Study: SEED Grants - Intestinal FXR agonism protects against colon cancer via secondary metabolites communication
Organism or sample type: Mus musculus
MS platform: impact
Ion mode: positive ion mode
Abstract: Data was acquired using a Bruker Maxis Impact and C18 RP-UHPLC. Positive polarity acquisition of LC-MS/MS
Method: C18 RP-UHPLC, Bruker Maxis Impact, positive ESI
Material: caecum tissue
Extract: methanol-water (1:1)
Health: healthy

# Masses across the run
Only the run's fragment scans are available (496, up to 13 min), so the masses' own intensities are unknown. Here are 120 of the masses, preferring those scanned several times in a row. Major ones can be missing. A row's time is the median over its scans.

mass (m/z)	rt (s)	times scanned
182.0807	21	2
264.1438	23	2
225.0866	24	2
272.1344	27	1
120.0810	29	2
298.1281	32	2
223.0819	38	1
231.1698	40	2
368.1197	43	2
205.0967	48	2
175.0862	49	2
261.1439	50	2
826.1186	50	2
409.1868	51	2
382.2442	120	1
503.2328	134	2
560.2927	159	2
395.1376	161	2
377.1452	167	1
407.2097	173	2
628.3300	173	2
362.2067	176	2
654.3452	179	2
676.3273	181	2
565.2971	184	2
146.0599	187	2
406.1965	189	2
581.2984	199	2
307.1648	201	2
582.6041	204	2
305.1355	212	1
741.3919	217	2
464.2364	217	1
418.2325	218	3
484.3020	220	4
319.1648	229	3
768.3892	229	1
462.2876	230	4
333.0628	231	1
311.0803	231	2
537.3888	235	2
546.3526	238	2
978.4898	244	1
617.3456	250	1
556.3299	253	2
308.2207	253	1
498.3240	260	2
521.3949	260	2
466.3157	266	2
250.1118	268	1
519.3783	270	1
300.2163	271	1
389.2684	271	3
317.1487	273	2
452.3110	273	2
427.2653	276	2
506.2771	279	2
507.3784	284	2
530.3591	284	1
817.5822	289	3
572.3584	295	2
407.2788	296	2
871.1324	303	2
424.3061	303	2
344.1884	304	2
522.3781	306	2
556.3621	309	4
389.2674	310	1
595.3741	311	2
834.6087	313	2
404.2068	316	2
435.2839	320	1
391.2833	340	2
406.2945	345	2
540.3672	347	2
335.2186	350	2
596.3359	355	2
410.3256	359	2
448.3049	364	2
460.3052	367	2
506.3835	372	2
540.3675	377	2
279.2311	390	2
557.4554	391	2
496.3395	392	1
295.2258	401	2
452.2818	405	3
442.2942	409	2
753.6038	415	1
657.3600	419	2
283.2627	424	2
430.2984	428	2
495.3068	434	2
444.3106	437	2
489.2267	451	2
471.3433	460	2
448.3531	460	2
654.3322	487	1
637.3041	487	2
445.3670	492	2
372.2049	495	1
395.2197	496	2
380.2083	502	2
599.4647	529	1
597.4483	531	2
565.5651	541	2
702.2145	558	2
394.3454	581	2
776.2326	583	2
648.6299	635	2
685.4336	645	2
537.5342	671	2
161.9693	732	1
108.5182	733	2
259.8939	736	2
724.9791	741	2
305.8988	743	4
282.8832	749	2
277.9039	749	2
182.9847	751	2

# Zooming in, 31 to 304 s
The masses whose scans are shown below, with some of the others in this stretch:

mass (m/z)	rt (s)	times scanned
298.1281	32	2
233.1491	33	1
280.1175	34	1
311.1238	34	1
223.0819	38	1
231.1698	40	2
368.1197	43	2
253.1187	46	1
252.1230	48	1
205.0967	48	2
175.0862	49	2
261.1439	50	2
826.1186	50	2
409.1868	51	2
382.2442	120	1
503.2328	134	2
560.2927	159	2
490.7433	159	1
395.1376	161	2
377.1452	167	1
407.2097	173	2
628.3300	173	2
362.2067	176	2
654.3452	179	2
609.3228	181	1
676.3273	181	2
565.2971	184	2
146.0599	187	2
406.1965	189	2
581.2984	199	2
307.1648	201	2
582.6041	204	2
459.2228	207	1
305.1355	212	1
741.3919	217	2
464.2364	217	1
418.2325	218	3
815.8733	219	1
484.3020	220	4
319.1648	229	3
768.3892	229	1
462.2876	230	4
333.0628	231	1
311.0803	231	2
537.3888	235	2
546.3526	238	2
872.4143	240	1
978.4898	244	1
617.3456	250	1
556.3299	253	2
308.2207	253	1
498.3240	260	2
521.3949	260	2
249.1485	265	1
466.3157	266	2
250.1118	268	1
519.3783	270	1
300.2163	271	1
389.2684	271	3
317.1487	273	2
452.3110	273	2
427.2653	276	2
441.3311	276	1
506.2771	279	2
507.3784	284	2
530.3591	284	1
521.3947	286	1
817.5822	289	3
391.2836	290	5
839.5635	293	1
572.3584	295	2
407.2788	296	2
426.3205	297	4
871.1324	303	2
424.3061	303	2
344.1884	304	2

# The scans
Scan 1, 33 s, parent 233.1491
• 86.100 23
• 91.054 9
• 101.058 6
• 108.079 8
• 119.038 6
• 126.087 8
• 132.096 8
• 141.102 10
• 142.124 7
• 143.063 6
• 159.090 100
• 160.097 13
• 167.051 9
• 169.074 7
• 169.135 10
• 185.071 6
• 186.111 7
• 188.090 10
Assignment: Ion formula probably C10H21N2O4+. This scan alone may not settle the call.

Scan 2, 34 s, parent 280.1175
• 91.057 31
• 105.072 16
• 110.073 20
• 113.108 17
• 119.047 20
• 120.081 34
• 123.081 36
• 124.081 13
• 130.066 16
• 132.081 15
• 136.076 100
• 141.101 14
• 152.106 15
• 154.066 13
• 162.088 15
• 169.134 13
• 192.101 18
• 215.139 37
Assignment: Ion formula probably C14H18NO5+. Confidence 0.79.
Peaks:
  192.101 C11H14NO2+
  154.066 C11H8N+
  152.106 C9H14NO+
  136.076 C8H10NO+
  132.081 C9H10N+
  130.066 C9H8N+
  123.081 C8H11O+
  120.081 C8H10N+

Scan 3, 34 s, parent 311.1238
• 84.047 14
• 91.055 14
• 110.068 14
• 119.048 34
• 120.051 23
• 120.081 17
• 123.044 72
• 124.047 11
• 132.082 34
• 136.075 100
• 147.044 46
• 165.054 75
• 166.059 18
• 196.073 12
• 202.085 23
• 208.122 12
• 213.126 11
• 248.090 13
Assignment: [M+H]+ of C14H18N2O6; a weak lead is Glutamyltyrosine, NC(CCC(=O)NC(Cc1ccc(O)cc1)C(=O)O)C(=O)O or something close to it. Confidence 0.70. Likely class: Carboxylic acids and derivatives.
Peaks:
  202.085 C12H12NO2+
  196.073 C10H12O4+•
  165.054 C9H9O3+
  147.044 C9H7O2+
  136.075 C8H10NO+
  123.044 C7H7O2+
  120.081 C8H10N+
  119.048 C8H7O+
Structure candidates for C14H18N2O6 [M+H]+, most likely first:
  Glutamyltyrosine, NC(CCC(=O)NC(Cc1ccc(O)cc1)C(=O)O)C(=O)O: 0.47
  alpha-Glutamyl-Tyrosine, NC(CCC(=O)O)C(=O)NC(Cc1ccc(O)cc1)C(=O)O: 0.06
  tyrosylglutamic acid, NC(Cc1ccc(O)cc1)C(=O)NC(CCC(=O)O)C(=O)O: 0.04
  none of these: 0.43

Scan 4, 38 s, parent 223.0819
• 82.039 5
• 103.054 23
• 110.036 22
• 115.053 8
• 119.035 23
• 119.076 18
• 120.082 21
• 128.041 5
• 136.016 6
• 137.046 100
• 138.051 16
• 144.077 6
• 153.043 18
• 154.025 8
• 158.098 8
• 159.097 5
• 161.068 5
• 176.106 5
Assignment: Likely formula C9H10N4O3 ([M+H]+, ion C9H11N4O3+). Confidence 0.83.
Peaks:
  154.025 C5H4N3O3+
  153.043 C7H7NO3+•
  137.046 C5H5N4O+
  119.035 C5H3N4+
  110.036 C6H6O2+•
  82.039 C3H4N3+

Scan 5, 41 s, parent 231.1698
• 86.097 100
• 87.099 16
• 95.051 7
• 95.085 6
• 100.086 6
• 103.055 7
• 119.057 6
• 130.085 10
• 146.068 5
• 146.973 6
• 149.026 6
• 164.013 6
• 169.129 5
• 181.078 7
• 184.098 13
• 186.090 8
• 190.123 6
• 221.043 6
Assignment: Likely formula C11H22N2O3 ([M+H]+, ion C11H23N2O3+). Confidence 0.74. Likely class: Carboxylic acids and derivatives. This scan alone may not settle the call.
Peaks:
  130.085 C6H12NO2+
  103.055 C8H7+
  95.085 C7H11+
  86.097 C5H12N+

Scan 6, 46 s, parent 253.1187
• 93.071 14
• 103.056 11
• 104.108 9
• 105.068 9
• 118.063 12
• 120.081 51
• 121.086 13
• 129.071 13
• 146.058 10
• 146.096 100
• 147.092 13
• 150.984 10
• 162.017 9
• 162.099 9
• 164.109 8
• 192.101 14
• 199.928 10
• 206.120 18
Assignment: Ion formula probably C12H17N2O4+. Confidence 0.79.
Peaks:
  192.101 C11H14NO2+
  147.092 C9H11N2+
  146.096 C10H12N+
  120.081 C8H10N+

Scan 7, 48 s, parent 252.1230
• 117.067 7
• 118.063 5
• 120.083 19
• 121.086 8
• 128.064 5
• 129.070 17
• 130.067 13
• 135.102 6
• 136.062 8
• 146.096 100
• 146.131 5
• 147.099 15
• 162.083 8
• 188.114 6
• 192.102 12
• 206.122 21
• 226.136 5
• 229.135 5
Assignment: Likely formula C13H17NO4 ([M+H]+, ion C13H18NO4+). This scan alone may not settle the call. Confidence 0.81.
Peaks:
  192.102 C11H14NO2+
  146.096 C10H12N+
  129.070 C10H9+

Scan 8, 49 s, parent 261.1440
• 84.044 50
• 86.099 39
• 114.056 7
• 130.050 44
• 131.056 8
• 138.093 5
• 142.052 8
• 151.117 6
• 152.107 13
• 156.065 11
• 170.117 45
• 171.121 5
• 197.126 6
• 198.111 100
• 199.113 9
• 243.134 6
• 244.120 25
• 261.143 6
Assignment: Likely gamma-Glutamylleucine, CC(C)CC(NC(=O)CCC(N)C(=O)O)C(=O)O or a close isomer (C11H20N2O5, [M+H]+). Confidence 0.85. Likely class: Carboxylic acids and derivatives.
Peaks:
  261.143 C11H21N2O5+ (precursor)
  243.134 C11H19N2O4+
  198.111 C10H16NO3+
  170.117 C9H16NO2+
  156.065 C7H10NO3+
  152.107 C9H14NO+
  130.050 C5H8NO3+
  114.056 C5H8NO2+
  84.044 C4H6NO+
Structure candidates for C11H20N2O5 [M+H]+, most likely first:
  gamma-Glutamylleucine, CC(C)CC(NC(=O)CCC(N)C(=O)O)C(=O)O: 0.44
  gamma-Glu-Ile, CCC(C)C(NC(=O)CCC(N)C(=O)O)C(=O)O: 0.05
  CC(C)CC(NC(CCC(N)=O)C(=O)O)C(=O)O: 0.04
  Glu-Leu, CC(C)CC(NC(=O)C(N)CCC(=O)O)C(=O)O: 0.03
  none of these: 0.44

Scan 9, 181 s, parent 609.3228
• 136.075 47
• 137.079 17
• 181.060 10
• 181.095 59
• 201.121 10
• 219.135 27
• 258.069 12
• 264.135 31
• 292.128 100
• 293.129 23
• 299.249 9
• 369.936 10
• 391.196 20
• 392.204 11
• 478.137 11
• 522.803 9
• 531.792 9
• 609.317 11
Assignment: Ion formula probably C28H45N6O9+. Confidence 0.55.
Peaks:
  609.317 C28H45N6O9+ (precursor)
  299.249 C20H31N2+
  292.128 C14H18N3O4+
  219.135 C10H15N6+
  181.060 C8H9N2O3+
  136.075 C8H10NO+

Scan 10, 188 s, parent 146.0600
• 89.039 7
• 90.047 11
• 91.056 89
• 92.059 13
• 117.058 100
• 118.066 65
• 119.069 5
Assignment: The ion is C9H8NO+. Confidence 1.00.
Peaks:
  118.066 C8H8N+
  117.058 C8H7N+•
  90.047 C7H6+•
  89.039 C7H5+

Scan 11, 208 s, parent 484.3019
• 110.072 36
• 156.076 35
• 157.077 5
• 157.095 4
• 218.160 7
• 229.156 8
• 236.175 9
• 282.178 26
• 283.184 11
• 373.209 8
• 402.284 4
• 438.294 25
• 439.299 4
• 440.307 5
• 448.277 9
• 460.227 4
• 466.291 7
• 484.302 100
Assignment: Mass differences fit H2O to 466.291. Small ions: 156.076 C6H10N3O2+. Formula: undetermined. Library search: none.

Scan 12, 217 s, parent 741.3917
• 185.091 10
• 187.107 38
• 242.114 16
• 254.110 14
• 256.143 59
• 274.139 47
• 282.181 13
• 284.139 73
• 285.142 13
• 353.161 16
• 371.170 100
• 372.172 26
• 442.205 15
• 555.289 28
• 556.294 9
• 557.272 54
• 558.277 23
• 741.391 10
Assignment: Likely formula C36H52N8O9 ([M+H]+, ion C36H53N8O9+). Confidence 0.96. Likely class: Polypeptides.
Peaks:
  741.391 C36H53N8O9+ (precursor)
  555.289 C23H39N8O8+
  284.139 C16H18N3O2+
  282.181 C14H24N3O3+
  274.139 C11H20N3O5+
  256.143 C15H18N3O+
  187.107 C8H15N2O3+
  185.091 C8H13N2O3+
Structure candidates for C36H52N8O9 [M+H]+, most likely first:
  CCC(C)C(NC(=O)C(C)N)C(=O)N1CCCC1C(=O)NC(Cc1c[nH]c2ccccc12)C(=O)NC(CO)C(=O)N1CCCC1C(=O)NC(C)C(=O)O (in silico): 0.12
  none of these: 0.88

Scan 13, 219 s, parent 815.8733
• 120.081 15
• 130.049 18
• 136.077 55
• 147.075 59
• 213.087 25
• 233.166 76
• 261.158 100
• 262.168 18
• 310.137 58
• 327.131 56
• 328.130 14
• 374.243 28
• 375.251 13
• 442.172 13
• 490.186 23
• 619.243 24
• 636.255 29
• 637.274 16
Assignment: Small ions: 120.081 C8H10N+. Formula: undetermined. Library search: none.

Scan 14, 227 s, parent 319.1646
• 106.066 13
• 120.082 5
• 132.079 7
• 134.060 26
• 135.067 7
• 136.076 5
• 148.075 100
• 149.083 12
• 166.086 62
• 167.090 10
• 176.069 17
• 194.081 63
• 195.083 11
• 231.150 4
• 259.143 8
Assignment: Likely formula C17H22N2O4 ([M+H]+, ion C17H23N2O4+). Confidence 0.88.
Peaks:
  259.143 C15H19N2O2+
  194.081 C10H12NO3+
  176.069 C10H10NO2+
  166.086 C9H12NO2+
  149.083 C9H11NO+•
  148.075 C9H10NO+
  136.076 C8H10NO+
  134.060 C8H8NO+

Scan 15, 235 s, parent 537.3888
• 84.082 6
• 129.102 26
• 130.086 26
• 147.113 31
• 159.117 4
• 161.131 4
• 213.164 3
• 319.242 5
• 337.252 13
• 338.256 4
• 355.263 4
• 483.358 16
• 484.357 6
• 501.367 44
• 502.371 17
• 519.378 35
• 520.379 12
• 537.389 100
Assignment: Likely formula C30H52N2O6 ([M+H]+, ion C30H53N2O6+). Confidence 0.98. Likely class: Steroids and steroid derivatives.
Peaks:
  537.389 C30H53N2O6+ (precursor)
  519.378 C30H51N2O5+
  501.367 C30H49N2O4+
  483.358 C30H47N2O3+
  213.164 C16H21+
  161.131 C12H17+
  159.117 C12H15+
  147.113 C6H15N2O2+
  130.086 C6H12NO2+
  129.102 C6H13N2O+

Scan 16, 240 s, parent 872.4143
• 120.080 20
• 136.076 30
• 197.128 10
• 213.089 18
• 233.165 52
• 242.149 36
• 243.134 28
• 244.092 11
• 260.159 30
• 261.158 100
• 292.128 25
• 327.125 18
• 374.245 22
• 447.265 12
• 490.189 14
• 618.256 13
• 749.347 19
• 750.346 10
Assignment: Small ions: 136.076 C8H10NO+, 120.080 C8H10N+. Formula: undetermined. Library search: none.

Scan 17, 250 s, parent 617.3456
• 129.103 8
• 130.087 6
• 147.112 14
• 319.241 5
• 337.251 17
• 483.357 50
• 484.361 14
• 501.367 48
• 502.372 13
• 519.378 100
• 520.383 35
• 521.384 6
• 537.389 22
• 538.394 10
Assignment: Likely formula C30H52N2O9S ([M+H]+, ion C30H53N2O9S+). Confidence 0.99. Likely class: Steroids and steroid derivatives.
Peaks:
  537.389 C30H53N2O6+
  519.378 C30H51N2O5+
  483.357 C27H49NO6+•
  147.112 C6H15N2O2+
  130.087 C6H12NO2+
  129.103 C6H13N2O+
Structure candidates for C30H52N2O9S [M+H]+, most likely first:
  CC(CCC(=O)NC(CCCCN)C(=O)O)C1CCC2C3C(O)CC4CC(OS(=O)(=O)O)CCC4(C)C3CC(O)C12C (in silico): 0.11
  none of these: 0.89

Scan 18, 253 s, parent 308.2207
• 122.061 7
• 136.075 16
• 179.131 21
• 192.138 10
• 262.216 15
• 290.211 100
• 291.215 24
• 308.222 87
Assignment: Likely formula C18H29NO3 ([M+H]+, ion C18H30NO3+). Confidence 0.98. Likely class: Pyridines and derivatives.
Peaks:
  308.222 C18H30NO3+ (precursor)
  290.211 C18H28NO2+
  262.216 C17H28NO+
  192.138 C12H18NO+
  179.131 C11H17NO+•
  136.075 C8H10NO+
  122.061 C7H8NO+

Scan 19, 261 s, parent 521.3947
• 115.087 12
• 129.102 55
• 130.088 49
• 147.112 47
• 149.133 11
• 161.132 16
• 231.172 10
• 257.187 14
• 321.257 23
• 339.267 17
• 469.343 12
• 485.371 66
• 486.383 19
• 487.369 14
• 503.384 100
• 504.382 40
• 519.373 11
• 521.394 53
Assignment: Formula C30H52N2O5, ion [M+H]+. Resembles Lys-DCA (CC(CCC(=O)NC(CCCCN)C(=O)O)C1CCC2C3CCC4CC(O)CCC4(C)C3CC(O)C12C) but not peak for peak; possibly an isomer. Alternative with the same formula: Lys-CDCA (CC(CCC(=O)NC(CCCCN)C(=O)O)C1CCC2C3C(O)CC4CC(O)CCC4(C)C3CCC12C).
Peaks:
  521.394 C30H53N2O5+ (precursor)
  503.384 C30H51N2O4+
  486.383 C30H50N2O3+•
  485.371 C30H49N2O3+
  161.132 C12H17+
  149.133 C11H17+
  147.112 C6H15N2O2+
  129.102 C6H13N2O+

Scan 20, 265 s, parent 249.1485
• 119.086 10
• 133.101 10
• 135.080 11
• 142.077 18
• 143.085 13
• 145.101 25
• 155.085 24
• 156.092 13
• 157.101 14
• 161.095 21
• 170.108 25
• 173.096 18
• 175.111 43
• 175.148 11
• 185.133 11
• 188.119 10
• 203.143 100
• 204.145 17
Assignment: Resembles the [M+H-H2O]+ spectrum of Ambrosic acid (C=C(C(=O)O)C1CC2(C)C(=O)CCC23OC1CC3C, m/z 247.1329); the precursor differs by +H2. That gives C15H21O3+. Treat the relationship as a lead only.
Peaks:
  203.143 C14H19O+
  185.133 C14H17+
  175.148 C13H19+
  175.111 C12H15O+
  173.096 C12H13O+
  170.108 C13H14+•
  157.101 C12H13+
  156.092 C12H12+•
  155.085 C12H11+
  145.101 C11H13+
  143.085 C11H11+
  142.077 C11H10+•
  135.080 C9H11O+
  133.101 C10H13+
  119.086 C9H11+

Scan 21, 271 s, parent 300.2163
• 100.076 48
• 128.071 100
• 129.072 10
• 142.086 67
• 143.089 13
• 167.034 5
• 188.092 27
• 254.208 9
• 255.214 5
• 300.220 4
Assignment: Likely formula C16H29NO4 ([M+H]+, ion C16H30NO4+). Confidence 0.94. Likely class: Carboxylic acids and derivatives.
Peaks:
  300.220 C16H30NO4+ (precursor)
  188.092 C8H14NO4+
  142.086 C7H12NO2+
  128.071 C6H10NO2+
  100.076 C5H10NO+
Structure candidates for C16H29NO4 [M+H]+, most likely first:
  4-(2-ethylhexoxy)-4-oxo-2-pyrrolidin-1-ylbutanoic acid, CCCCC(CC)COC(=O)CC(C(=O)O)N1CCCC1: 0.22
  CCCCC(CC)COC(=O)CCN1CCCC1C(=O)O (in silico): 0.08
  none of these: 0.70

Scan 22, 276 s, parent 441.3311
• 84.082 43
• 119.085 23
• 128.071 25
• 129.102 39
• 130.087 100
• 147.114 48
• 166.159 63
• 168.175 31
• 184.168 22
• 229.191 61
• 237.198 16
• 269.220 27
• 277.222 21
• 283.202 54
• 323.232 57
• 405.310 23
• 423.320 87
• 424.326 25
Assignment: Ion formula probably C24H45N2O5+. Confidence 0.69.
Peaks:
  423.320 C24H43N2O4+
  405.310 C24H41N2O3+
  323.232 C18H31N2O3+
  283.202 C15H27N2O3+
  229.191 C12H25N2O2+
  168.175 C11H22N+
  166.159 C11H20N+
  130.087 C6H12NO2+
  129.102 C6H13N2O+
  128.071 C6H10NO2+
  119.085 C9H11+

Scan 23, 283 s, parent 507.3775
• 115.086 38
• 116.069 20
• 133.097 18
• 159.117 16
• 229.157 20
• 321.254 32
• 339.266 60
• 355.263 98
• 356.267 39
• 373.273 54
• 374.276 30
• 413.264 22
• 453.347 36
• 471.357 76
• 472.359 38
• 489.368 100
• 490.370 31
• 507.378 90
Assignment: Likely formula C29H50N2O5 ([M+H]+, ion C29H51N2O5+). Confidence 0.89. Likely class: Steroids and steroid derivatives.
Peaks:
  507.378 C29H51N2O5+ (precursor)
  489.368 C29H49N2O4+
  471.357 C29H47N2O3+
  453.347 C29H45N2O2+
  373.273 C24H37O3+
  321.254 C19H33N2O2+
  159.117 C12H15+
  133.097 C5H13N2O2+
  115.086 C5H11N2O+

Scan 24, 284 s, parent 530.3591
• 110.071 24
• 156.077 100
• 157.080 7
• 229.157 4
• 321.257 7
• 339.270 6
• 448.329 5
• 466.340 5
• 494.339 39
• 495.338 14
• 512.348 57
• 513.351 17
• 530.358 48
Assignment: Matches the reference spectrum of His-DCA. Formula C30H47N3O5, ion [M+H]+, structure C12CCC3CC(O)CCC3(C)C1CC(O)C1(C)C(C(C)CCC(=O)NC(Cc3c[nH]cn3)C(=O)O)CCC21. Alternative with the same formula: His-CDCA (CC(CCC(=O)NC(Cc1c[nH]cn1)C(=O)O)C1CCC2C3C(O)CC4CC(O)CCC4(C)C3CCC12C).
Peaks:
  530.358 C30H48N3O5+ (precursor)
  512.348 C30H46N3O4+
  494.339 C30H44N3O3+
  321.257 C24H33+
  156.077 C6H10N3O2+
  110.071 C5H8N3+

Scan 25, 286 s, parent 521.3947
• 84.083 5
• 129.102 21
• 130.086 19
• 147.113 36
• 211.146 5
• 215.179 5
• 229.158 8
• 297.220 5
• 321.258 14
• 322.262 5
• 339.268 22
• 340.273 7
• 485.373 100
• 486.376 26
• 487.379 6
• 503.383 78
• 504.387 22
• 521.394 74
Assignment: [M+H]+ of Lys-DCA (C30H52N2O5); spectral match. CC(CCC(=O)NC(CCCCN)C(=O)O)C1CCC2C3CCC4CC(O)CCC4(C)C3CC(O)C12C Ambiguous: Lys-CDCA (CC(CCC(=O)NC(CCCCN)C(=O)O)C1CCC2C3C(O)CC4CC(O)CCC4(C)C3CCC12C) fits too.
Peaks:
  521.394 C30H53N2O5+ (precursor)
  503.383 C30H51N2O4+
  485.373 C30H49N2O3+
  229.158 C16H21O+
  215.179 C16H23+
  147.113 C6H15N2O2+
  130.086 C6H12NO2+
  129.102 C6H13N2O+

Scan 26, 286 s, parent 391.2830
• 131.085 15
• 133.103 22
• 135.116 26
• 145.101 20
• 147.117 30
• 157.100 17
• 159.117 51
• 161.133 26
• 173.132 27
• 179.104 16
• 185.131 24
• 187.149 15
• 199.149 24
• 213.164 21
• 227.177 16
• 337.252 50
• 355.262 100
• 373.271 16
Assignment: Likely formula C24H38O4 ([M+H]+, ion C24H39O4+). Confidence 0.80. Likely class: Steroids and steroid derivatives.
Peaks:
  355.262 C24H35O2+
  337.252 C24H33O+
  213.164 C16H21+
  199.149 C15H19+
  185.131 C14H17+
  173.132 C13H17+
  161.133 C12H17+
  159.117 C12H15+
  147.117 C11H15+
  145.101 C11H13+
  131.085 C10H11+
Structure candidates, most likely first:
  CC(CCC(=O)O)C1CCC2C3CC(=O)C4CC(O)CCC4(C)C3CCC12C as [M+H]+: 0.16
  3beta,7beta-Dihydroxychol-5-en-24-oic Acid, CC(CCC(=O)O)C1CCC2C3C(O)C=C4CC(O)CCC4(C)C3CCC12C as [M+H]+: 0.06
  Muricholic acid, CC(CCC(=O)O)C1CCC2C3C(O)C(O)C4CC(O)CCC4(C)C3CCC12C as [M+H-H2O]+: 0.04
  12alpha-hydroxy-3-oxo-5beta-cholan-24-oate, CC(CCC(=O)O)C1CCC2C3CCC4CC(=O)CCC4(C)C3CC(O)C12C as [M+H]+: 0.04
  none of these: 0.70

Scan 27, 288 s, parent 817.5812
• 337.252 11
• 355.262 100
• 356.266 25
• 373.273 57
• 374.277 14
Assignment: The ion is C48H81O10+. Confidence 1.00. Likely class: Steroids and steroid derivatives.
Peaks:
  373.273 C24H37O3+
  355.262 C24H35O2+
  337.252 C24H33O+

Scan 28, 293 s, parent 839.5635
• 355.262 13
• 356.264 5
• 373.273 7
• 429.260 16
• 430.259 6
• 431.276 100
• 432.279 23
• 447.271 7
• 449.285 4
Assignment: The ion is C48H80NaO10+. Confidence 1.00. Likely class: Steroids and steroid derivatives.
Peaks:
  447.271 C24H40NaO6+
  431.276 C24H40NaO5+
  429.260 C24H38NaO5+
  373.273 C24H37O3+

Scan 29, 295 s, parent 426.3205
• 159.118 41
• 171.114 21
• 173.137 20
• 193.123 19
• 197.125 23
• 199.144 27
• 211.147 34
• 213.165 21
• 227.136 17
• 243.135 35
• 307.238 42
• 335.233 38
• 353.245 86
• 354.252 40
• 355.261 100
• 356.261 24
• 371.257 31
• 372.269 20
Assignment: Likely cholic acid, CC(CCC(=O)O)C1CCC2C3C(O)CC4CC(O)CCC4(C)C3CC(O)C12C or a close isomer (C24H40O5, [M+NH4]+). Some main peaks are unassigned, so the spectrum may be mixed.

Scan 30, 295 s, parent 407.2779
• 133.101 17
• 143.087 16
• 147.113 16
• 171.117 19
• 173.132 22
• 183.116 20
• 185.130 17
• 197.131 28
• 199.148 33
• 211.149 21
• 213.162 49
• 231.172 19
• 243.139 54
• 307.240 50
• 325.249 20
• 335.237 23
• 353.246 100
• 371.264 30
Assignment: Tentative: 3-alpha-7-beta-12-keto (C24H38O5, [M+H]+), CC(CCC(=O)O)C1CCC2C3C(O)CC4CC(O)CCC4(C)C3CC(=O)C12C, or a close isomer. Compound class: Lipids and lipid-like molecules > Steroids and steroid derivatives.
Peaks:
  353.246 C24H33O2+
  335.237 C24H31O+
  307.240 C23H31+
  213.162 C16H21+
  211.149 C16H19+
  199.148 C15H19+
  183.116 C14H15+
  173.132 C13H17+
  171.117 C13H15+
  133.101 C10H13+

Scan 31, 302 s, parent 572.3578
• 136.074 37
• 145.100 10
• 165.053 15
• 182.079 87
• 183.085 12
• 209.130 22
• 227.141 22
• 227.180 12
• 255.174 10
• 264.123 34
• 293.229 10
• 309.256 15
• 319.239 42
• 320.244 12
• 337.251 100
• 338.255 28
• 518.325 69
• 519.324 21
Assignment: [M+H]+ of C33H49NO7: Tyr-CA, CC(CCC(=O)NC(Cc1ccc(O)cc1)C(=O)O)C1CCC2C3C(O)CC4CC(O)CCC4(C)C3CC(O)C12C, or an isomer much like it. Confidence 0.94. Likely class: Steroids and steroid derivatives.
Peaks:
  518.325 C33H44NO4+
  337.251 C24H33O+
  309.256 C23H33+
  264.123 C14H18NO4+
  255.174 C18H23O+
  227.180 C17H23+
  145.100 C11H13+
Structure candidates for C33H49NO7 [M+H]+, most likely first:
  Tyr-CA, CC(CCC(=O)NC(Cc1ccc(O)cc1)C(=O)O)C1CCC2C3C(O)CC4CC(O)CCC4(C)C3CC(O)C12C: 0.41
  CC(CCC(=O)NC(Cc1ccc(O)cc1)C(=O)O)C1C(O)CC2C3C(O)CC4CC(O)CCC4(C)C3CCC21C (in silico): 0.03
  none of these: 0.56

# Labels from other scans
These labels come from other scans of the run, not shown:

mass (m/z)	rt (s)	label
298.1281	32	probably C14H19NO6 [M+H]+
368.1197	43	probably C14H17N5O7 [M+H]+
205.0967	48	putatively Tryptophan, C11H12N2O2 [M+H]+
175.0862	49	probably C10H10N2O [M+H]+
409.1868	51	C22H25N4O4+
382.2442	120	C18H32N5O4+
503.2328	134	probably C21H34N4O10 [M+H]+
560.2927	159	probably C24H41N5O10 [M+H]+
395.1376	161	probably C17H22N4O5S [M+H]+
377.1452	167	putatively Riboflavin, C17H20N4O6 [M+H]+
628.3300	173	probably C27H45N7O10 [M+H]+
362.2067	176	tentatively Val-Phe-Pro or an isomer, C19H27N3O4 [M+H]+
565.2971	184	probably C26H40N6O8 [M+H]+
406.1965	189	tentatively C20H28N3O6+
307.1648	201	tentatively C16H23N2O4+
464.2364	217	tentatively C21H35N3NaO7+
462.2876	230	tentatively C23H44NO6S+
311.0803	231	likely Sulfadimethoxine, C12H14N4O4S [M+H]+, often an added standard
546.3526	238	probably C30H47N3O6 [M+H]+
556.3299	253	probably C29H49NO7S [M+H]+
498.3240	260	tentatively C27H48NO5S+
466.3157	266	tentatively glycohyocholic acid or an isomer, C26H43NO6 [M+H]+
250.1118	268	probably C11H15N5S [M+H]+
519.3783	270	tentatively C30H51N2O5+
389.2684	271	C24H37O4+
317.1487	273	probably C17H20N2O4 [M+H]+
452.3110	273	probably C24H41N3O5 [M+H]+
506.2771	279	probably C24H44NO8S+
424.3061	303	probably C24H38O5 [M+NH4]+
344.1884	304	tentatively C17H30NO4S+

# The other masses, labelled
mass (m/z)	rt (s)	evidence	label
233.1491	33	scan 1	tentatively C10H21N2O4+
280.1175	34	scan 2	tentatively C14H18NO5+
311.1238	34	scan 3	tentatively Glutamyltyrosine or an isomer, C14H18N2O6 [M+H]+
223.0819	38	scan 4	probably C9H10N4O3 [M+H]+
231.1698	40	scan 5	probably C11H22N2O3 [M+H]+
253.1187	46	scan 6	tentatively C12H17N2O4+
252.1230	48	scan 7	probably C13H17NO4 [M+H]+
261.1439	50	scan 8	likely gamma-Glutamylleucine or an isomer, C11H20N2O5 [M+H]+
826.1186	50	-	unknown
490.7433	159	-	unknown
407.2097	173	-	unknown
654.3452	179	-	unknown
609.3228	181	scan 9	tentatively C28H45N6O9+
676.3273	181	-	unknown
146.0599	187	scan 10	C9H8NO+
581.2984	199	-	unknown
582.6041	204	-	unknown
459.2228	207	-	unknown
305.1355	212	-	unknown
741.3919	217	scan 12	probably C36H52N8O9 [M+H]+
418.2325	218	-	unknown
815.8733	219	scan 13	unknown
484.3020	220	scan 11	unknown
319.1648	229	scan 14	probably C17H22N2O4 [M+H]+
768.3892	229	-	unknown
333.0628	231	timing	probably [M+Na]+ of the molecule that gives 311.0803 (likely Sulfadimethoxine), often an added standard
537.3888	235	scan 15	probably C30H52N2O6 [M+H]+
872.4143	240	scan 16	unknown
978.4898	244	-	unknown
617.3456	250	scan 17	probably C30H52N2O9S [M+H]+
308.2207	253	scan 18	probably C18H29NO3 [M+H]+
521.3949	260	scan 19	tentatively Lys-DCA or an isomer, C30H52N2O5 [M+H]+
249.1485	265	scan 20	C15H21O3+
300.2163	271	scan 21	probably C16H29NO4 [M+H]+
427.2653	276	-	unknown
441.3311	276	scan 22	tentatively C24H45N2O5+
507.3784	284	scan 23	probably C29H50N2O5 [M+H]+
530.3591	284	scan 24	putatively His-DCA or an isomer, C30H47N3O5 [M+H]+
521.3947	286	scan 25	putatively Lys-DCA or an isomer, C30H52N2O5 [M+H]+
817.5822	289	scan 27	C48H81O10+
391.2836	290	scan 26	probably C24H38O4 [M+H]+
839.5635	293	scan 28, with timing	probably [2M+Na]+ of the molecule that gives 426.3205 (likely cholic acid or an isomer)
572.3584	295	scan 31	Tyr-CA or an isomer, C33H49NO7 [M+H]+
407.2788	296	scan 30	tentatively 3-alpha-7-beta-12-keto or an isomer, C24H38O5 [M+H]+
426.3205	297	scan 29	likely cholic acid or an isomer, C24H40O5 [M+NH4]+ (the spectrum may be mixed)
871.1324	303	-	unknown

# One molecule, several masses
- At 231 s, 2 masses probably come from one molecule, likely Sulfadimethoxine (C12H14N4O4S), often an added standard: 311.0803 [M+H]+ and 333.0628 [M+Na]+.
- At 297 s, 2 masses probably come from one molecule, likely cholic acid or an isomer (C24H40O5): 426.3205 [M+NH4]+ and 839.5635 [2M+Na]+.